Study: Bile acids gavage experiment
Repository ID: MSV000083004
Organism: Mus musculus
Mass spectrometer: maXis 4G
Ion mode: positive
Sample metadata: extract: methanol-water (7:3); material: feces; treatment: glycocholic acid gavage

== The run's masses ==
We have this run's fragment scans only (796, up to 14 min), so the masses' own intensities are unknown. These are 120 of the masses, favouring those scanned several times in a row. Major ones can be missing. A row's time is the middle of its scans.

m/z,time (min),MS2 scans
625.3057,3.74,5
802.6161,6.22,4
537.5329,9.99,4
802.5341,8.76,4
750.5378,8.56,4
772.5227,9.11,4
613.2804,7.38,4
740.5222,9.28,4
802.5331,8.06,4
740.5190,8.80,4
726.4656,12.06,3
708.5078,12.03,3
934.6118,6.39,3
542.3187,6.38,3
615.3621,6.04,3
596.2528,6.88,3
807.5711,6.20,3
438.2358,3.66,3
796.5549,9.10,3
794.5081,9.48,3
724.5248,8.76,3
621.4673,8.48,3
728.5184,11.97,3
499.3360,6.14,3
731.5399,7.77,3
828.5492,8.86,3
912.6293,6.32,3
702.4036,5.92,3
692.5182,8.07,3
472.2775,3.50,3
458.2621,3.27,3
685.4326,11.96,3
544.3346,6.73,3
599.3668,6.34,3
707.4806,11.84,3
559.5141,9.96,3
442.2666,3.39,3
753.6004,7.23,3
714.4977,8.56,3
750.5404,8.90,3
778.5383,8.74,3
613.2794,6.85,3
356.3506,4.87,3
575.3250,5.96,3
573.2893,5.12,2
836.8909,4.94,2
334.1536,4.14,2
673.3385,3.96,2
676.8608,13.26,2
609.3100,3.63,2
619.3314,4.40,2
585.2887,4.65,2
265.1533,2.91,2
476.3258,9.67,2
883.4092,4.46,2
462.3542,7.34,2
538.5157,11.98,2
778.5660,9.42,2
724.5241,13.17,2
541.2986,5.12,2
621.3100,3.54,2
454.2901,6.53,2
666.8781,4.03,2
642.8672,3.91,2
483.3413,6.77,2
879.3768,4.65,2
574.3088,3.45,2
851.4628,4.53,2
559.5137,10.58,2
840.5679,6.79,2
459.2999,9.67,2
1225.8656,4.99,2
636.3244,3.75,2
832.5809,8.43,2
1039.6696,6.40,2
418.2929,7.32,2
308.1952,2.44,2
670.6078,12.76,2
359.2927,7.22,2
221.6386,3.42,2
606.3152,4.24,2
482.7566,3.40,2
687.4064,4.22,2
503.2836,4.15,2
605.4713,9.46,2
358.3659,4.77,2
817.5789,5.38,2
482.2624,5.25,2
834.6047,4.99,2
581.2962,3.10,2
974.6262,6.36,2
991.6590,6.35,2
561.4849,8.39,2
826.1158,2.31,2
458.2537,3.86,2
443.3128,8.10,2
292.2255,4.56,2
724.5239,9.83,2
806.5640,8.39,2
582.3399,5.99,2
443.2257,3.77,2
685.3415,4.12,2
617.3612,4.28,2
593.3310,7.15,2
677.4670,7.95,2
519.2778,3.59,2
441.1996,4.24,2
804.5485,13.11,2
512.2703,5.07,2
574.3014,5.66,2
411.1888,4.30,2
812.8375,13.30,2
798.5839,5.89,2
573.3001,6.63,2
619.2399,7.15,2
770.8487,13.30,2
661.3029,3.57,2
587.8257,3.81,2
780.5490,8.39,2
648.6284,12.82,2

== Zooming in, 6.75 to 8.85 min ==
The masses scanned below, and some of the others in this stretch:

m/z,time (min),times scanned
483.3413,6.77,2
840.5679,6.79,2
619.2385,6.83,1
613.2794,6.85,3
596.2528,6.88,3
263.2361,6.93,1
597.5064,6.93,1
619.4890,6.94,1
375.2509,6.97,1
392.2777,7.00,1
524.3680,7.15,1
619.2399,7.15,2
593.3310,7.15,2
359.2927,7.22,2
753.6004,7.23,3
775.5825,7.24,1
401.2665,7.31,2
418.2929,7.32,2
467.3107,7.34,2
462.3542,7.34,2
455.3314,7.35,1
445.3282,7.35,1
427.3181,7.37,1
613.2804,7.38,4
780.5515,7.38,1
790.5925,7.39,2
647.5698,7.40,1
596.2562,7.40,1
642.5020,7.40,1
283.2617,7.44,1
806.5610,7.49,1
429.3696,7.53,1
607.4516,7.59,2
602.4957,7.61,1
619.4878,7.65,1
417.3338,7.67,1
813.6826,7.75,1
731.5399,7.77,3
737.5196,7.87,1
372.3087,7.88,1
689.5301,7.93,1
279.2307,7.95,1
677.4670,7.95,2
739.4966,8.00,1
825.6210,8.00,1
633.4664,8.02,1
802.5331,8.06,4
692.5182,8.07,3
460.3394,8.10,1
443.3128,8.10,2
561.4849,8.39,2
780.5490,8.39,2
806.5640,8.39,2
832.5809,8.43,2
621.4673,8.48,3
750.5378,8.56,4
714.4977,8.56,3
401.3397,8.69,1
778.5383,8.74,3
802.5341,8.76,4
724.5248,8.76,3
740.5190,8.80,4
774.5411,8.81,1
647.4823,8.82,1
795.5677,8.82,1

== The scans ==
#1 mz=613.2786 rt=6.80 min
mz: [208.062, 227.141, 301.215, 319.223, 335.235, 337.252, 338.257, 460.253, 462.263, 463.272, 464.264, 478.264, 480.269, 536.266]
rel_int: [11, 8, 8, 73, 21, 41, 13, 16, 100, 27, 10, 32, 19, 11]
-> Tentative composition C26H49N2O10S2+.
Ranked candidates for C26H45NO10S2 [M+NH4]+: 3-Sulfocholyltaurine, CC(CCC(=O)NCCS(=O)(=O)O)C1CCC2C3C(O)CC4CC(OS(=O)(=O)O)CCC4(C)C3CC(O)C12C (0.19); other (0.81)

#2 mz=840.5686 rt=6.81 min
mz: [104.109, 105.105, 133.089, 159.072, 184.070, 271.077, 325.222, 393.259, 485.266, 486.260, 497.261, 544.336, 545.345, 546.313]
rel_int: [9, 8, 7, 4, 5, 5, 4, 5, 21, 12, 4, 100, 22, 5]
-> A weak lead: PC 36:2;O2, C44H84NO10P, [M+Na]+. This ion alone may not settle the call.

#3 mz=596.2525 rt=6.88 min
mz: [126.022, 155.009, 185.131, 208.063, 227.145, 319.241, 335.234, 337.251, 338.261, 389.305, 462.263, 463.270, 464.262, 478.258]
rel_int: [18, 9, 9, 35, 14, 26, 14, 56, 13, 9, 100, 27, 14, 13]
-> [M+H]+ of C26H45NO10S2; a weak lead is 3-Sulfocholyltaurine, CC(CCC(=O)NCCS(=O)(=O)O)C1CCC2C3C(O)CC4CC(OS(=O)(=O)O)CCC4(C)C3CC(O)C12C or something close to it. Class: Steroids and steroid derivatives.
Ranked candidates for C26H45NO10S2 [M+H]+: 3-Sulfocholyltaurine, CC(CCC(=O)NCCS(=O)(=O)O)C1CCC2C3C(O)CC4CC(OS(=O)(=O)O)CCC4(C)C3CC(O)C12C (0.40); CC(CCC(=O)NCCS(=O)(=O)O)C1CCC2C3C(OS(=O)(=O)O)CC4CC(O)CCC4(C)C3CC(O)C12C (0.13); CC(CCC(=O)NCCS(=O)(=O)O)C1CCC2C3C(OS(=O)(=O)O)C(O)C4CC(O)CCC4(C)C3CCC12C (0.06); other (0.41)

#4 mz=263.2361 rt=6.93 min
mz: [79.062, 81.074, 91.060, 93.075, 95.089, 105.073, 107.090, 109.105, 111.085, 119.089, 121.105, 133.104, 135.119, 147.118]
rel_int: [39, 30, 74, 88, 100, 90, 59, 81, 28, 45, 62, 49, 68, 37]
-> Ion formula C18H31O+; adduct and structure open. Much of the strong signal is not assigned to this ion.

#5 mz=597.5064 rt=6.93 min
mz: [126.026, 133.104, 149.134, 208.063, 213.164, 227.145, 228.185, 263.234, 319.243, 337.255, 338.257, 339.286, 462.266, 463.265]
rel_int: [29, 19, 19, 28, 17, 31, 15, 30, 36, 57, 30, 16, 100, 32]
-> Ion formula C36H69O6+; adduct and structure open. This scan alone may not settle the call. Much of the strong signal is not assigned to this ion.

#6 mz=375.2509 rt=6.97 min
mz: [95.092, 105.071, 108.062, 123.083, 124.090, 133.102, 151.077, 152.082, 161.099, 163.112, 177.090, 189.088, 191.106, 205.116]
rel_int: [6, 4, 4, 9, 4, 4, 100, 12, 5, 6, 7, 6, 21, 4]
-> Tentative composition C23H35O4+. This scan alone may not settle the call. Much of the strong signal is not assigned to this ion.

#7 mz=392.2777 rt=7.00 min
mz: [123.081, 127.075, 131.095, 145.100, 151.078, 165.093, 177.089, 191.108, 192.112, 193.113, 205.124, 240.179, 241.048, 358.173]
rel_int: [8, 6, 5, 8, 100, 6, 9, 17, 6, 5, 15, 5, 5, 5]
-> Ion formula C23H38NO4+; adduct and structure open. Much of the strong signal is not assigned to this ion.

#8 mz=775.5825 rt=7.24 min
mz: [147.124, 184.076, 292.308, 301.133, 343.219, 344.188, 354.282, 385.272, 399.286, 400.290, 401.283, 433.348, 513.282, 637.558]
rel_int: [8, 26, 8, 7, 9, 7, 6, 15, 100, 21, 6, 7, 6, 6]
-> Tentative composition C48H80NaO6+.

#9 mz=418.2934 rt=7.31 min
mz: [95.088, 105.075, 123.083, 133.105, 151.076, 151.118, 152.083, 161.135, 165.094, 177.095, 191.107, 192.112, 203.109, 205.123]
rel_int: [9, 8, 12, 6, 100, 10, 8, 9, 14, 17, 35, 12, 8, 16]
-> C25H40NO4+; most likely C25H36O4 as [M+NH4]+. No structure assigned.

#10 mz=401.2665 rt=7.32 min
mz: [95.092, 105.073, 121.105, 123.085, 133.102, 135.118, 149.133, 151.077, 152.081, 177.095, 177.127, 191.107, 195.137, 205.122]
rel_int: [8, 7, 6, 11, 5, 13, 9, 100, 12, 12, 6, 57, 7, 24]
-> Comes out with scan 9, and the two masses fit one molecule, C25H36O4, as [M+NH4]+ there and [M+H]+ here. That would make the ion C25H37O4+.

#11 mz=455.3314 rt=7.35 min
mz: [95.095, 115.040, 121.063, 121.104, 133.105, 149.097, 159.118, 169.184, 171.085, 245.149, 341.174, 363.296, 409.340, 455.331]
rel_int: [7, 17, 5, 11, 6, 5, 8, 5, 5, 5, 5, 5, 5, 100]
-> Ion formula C24H48NaO6+; adduct and structure open. This scan alone may not settle the call.

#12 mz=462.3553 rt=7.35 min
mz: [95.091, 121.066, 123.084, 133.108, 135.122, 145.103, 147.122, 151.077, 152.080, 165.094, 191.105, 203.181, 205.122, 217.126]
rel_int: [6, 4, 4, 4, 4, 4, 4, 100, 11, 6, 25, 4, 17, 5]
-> Tentative composition C28H48NO4+. This scan alone may not settle the call. Much of the strong signal is not assigned to this ion.

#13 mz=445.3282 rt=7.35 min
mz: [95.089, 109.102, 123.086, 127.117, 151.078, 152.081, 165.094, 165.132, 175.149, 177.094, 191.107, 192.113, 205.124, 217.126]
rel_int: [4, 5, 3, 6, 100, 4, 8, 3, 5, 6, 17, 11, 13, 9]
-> Tentative composition C28H45O4+. This scan alone may not settle the call. Much of the strong signal is not assigned to this ion.

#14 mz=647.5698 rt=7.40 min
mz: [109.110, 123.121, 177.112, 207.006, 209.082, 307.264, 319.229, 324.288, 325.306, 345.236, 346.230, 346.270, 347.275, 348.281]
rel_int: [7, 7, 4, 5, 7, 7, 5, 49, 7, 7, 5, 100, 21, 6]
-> Tentative composition C40H75N2O4+. This scan alone may not settle the call. Much of the strong signal is not assigned to this ion.

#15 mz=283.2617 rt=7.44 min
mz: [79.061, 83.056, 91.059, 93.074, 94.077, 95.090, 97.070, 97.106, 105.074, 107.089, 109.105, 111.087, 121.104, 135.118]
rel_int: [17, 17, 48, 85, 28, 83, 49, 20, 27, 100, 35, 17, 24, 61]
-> C18H35O2+; most likely C18H34O2 as [M+H]+. No structure assigned. Much of the strong signal is not assigned to this ion.

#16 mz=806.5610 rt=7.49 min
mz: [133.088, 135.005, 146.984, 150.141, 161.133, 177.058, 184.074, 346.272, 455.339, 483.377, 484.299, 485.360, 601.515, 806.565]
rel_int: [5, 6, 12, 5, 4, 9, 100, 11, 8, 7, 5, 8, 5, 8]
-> C46H81NO8P+; most likely C46H80NO8P as [M+H]+. No structure assigned. Class: Glycerophospholipids.

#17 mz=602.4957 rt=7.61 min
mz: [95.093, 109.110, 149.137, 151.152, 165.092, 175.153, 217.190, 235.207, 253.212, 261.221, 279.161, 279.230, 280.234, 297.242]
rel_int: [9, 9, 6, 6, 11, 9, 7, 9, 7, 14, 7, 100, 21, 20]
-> Tentative composition C34H68NO7+.

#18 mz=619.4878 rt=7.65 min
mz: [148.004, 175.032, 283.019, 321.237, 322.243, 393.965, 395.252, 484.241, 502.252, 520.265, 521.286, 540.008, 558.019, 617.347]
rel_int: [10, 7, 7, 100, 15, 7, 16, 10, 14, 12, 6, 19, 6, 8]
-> Tentative composition C36H68NaO6+. This scan alone may not settle the call.

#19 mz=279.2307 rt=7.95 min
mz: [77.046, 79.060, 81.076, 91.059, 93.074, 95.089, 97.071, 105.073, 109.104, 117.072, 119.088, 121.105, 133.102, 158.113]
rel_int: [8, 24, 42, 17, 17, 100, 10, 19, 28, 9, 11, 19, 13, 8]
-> Ion formula C18H31O2+; adduct and structure open. Much of the strong signal is not assigned to this ion.

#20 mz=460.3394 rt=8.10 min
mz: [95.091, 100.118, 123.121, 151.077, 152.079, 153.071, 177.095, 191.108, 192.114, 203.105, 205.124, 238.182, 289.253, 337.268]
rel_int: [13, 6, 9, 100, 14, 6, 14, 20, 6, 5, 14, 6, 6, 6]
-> Ion formula C28H46NO4+; adduct and structure open. Much of the strong signal is not assigned to this ion.

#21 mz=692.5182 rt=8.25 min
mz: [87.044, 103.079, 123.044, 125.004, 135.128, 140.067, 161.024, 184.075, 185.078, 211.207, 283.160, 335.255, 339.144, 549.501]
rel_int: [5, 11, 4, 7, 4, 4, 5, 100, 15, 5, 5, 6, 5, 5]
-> Fragments are those of a phosphatidylcholine. Mass fits PC 29:0, C37H74NO8P, as [M+H]+.

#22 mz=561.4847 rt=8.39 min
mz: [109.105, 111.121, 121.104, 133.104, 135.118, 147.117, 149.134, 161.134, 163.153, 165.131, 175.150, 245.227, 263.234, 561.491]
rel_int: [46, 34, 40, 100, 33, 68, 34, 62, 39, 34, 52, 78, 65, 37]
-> Ion formula C36H65O4+; adduct and structure open. This scan alone may not settle the call. Much of the strong signal is not assigned to this ion.

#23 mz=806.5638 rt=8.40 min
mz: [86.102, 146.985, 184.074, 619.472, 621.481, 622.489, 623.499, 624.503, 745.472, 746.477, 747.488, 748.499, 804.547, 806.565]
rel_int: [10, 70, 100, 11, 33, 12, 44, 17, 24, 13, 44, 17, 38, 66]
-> C46H81NO8P+; most likely C46H80NO8P as [M+H]+. No structure assigned. Class: Glycerophospholipids. This scan alone may not settle the call.

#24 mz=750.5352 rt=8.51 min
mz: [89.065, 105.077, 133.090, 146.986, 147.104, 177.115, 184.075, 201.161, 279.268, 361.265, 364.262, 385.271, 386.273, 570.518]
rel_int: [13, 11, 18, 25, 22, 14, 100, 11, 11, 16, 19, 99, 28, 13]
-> Tentative composition C43H77NO7P+.

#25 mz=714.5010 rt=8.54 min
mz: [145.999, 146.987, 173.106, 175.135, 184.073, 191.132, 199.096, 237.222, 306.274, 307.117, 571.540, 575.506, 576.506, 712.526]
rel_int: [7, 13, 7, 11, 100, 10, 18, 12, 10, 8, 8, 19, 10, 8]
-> C39H73NO8P+; most likely C39H72NO8P as [M+H]+. No structure assigned. Class: Glycerophospholipids.

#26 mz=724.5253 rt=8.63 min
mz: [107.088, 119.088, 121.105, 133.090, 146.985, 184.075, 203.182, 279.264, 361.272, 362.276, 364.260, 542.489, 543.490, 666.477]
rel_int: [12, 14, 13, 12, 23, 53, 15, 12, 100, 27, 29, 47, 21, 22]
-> Ion formula C41H75NO7P+; adduct and structure open. Class: Glycerophospholipids.

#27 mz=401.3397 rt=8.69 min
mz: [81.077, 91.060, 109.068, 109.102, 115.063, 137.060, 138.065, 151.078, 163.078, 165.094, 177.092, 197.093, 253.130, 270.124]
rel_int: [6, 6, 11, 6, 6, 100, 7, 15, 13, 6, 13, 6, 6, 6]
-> Tentative composition C27H45O2+. Class: Prenol lipids. This scan alone may not settle the call.
Ranked candidates for C27H44O2 [M+H]+: CC(=CCCC1(C)CCc2cc(O)cc(C)c2O1)CCCC(C)CCCC(C)C (0.27); other (0.73)

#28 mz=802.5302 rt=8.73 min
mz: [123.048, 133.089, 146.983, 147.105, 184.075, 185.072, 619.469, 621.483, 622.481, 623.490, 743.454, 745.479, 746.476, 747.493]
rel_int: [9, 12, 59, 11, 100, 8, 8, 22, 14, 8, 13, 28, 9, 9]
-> Tentative composition C46H77NO8P+. Class: Glycerophospholipids.

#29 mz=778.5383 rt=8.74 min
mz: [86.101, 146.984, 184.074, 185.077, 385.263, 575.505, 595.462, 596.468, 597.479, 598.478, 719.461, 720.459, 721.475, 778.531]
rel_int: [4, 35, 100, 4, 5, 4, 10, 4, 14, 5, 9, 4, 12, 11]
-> [M+H]+ of PC 36:6, C44H76NO8P.

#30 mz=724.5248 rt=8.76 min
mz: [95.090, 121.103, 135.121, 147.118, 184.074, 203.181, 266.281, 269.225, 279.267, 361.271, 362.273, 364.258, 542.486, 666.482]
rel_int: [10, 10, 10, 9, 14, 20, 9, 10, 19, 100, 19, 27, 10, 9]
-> Ion formula C41H75NO7P+; adduct and structure open. This scan alone may not settle the call.

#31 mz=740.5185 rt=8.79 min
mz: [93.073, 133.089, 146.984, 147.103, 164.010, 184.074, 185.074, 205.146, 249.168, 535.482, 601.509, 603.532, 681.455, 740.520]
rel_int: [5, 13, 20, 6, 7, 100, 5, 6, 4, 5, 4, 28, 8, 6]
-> C41H75NO8P+; most likely C41H74NO8P as [M+H]+. No structure assigned. Class: Glycerophospholipids.

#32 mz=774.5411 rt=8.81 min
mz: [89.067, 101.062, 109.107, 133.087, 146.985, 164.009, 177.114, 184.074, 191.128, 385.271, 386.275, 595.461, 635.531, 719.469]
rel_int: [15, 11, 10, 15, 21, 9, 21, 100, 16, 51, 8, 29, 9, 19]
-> Tentative composition C45H77NO7P+.

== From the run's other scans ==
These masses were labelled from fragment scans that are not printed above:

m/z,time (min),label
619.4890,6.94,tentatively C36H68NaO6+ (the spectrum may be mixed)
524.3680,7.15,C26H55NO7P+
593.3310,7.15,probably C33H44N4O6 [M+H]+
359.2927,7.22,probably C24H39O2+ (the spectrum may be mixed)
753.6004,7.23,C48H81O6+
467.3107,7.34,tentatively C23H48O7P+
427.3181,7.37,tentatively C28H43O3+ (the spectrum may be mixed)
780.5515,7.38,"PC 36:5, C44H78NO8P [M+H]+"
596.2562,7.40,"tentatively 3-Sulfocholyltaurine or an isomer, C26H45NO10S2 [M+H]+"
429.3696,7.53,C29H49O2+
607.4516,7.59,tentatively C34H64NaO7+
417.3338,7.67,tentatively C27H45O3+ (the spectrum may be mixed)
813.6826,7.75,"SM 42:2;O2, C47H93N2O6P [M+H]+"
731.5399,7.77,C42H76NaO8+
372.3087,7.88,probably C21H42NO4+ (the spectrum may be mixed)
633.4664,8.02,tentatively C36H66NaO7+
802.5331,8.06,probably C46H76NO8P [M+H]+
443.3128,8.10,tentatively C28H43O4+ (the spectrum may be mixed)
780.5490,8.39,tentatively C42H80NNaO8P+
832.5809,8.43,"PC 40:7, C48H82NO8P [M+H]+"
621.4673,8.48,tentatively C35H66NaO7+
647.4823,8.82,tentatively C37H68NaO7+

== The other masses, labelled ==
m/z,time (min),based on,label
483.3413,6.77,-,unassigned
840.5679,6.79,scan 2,"tentatively PC 36:2;O2, C44H84NO10P [M+Na]+"
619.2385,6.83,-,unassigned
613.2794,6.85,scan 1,tentatively C26H49N2O10S2+
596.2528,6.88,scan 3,"tentatively 3-Sulfocholyltaurine or an isomer, C26H45NO10S2 [M+H]+"
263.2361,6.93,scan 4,probably C18H31O+ (the spectrum may be mixed)
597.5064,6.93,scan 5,probably C36H69O6+ (the spectrum may be mixed)
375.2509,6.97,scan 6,tentatively C23H35O4+ (the spectrum may be mixed)
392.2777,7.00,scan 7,probably C23H38NO4+ (the spectrum may be mixed)
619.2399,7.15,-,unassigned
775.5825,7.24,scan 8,tentatively C48H80NaO6+
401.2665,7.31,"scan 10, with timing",probably [M+H]+ of the molecule that gives 418.2929 (C25H36O4)
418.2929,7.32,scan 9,probably C25H36O4 [M+NH4]+
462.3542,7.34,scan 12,tentatively C28H48NO4+ (the spectrum may be mixed)
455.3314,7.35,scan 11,probably C24H48NaO6+
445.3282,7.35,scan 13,tentatively C28H45O4+ (the spectrum may be mixed)
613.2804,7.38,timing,probably [M+NH4]+ of the molecule that gives 596.2562 (tentatively 3-Sulfocholyltaurine or an isomer)
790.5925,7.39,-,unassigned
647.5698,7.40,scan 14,tentatively C40H75N2O4+ (the spectrum may be mixed)
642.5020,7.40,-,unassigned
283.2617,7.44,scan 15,probably C18H34O2 [M+H]+ (the spectrum may be mixed)
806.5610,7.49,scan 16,probably C46H80NO8P [M+H]+
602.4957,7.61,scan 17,tentatively C34H68NO7+
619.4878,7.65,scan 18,tentatively C36H68NaO6+
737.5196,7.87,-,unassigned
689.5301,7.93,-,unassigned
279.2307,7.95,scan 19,probably C18H31O2+ (the spectrum may be mixed)
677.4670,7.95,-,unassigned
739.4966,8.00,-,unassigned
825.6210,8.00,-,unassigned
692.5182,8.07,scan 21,"PC 29:0, C37H74NO8P [M+H]+"
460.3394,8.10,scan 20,probably C28H46NO4+ (the spectrum may be mixed)
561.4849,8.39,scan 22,probably C36H65O4+ (the spectrum may be mixed)
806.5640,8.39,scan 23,probably C46H80NO8P [M+H]+
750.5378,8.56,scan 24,tentatively C43H77NO7P+
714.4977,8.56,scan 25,probably C39H72NO8P [M+H]+
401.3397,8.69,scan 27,tentatively C27H45O2+
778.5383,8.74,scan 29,"PC 36:6, C44H76NO8P [M+H]+"
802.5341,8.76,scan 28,tentatively C46H77NO8P+
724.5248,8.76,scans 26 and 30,C41H75NO7P+
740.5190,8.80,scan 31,probably C41H74NO8P [M+H]+
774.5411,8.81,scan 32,tentatively C45H77NO7P+
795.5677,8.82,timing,probably [M+NH4]+ of the molecule that gives 778.5383 (PC 36:6)

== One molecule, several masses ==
- At 7.32 min, 2 masses probably come from one molecule, C25H36O4: 418.2929 [M+NH4]+ and 401.2665 [M+H]+.
- At 7.40 min, 2 masses probably come from one molecule, tentatively 3-Sulfocholyltaurine or an isomer (C26H45NO10S2): 596.2562 [M+H]+ and 613.2804 [M+NH4]+.
- At 8.74 min, 2 masses probably come from one molecule, PC 36:6 (C44H76NO8P): 778.5383 [M+H]+ and 795.5677 [M+NH4]+.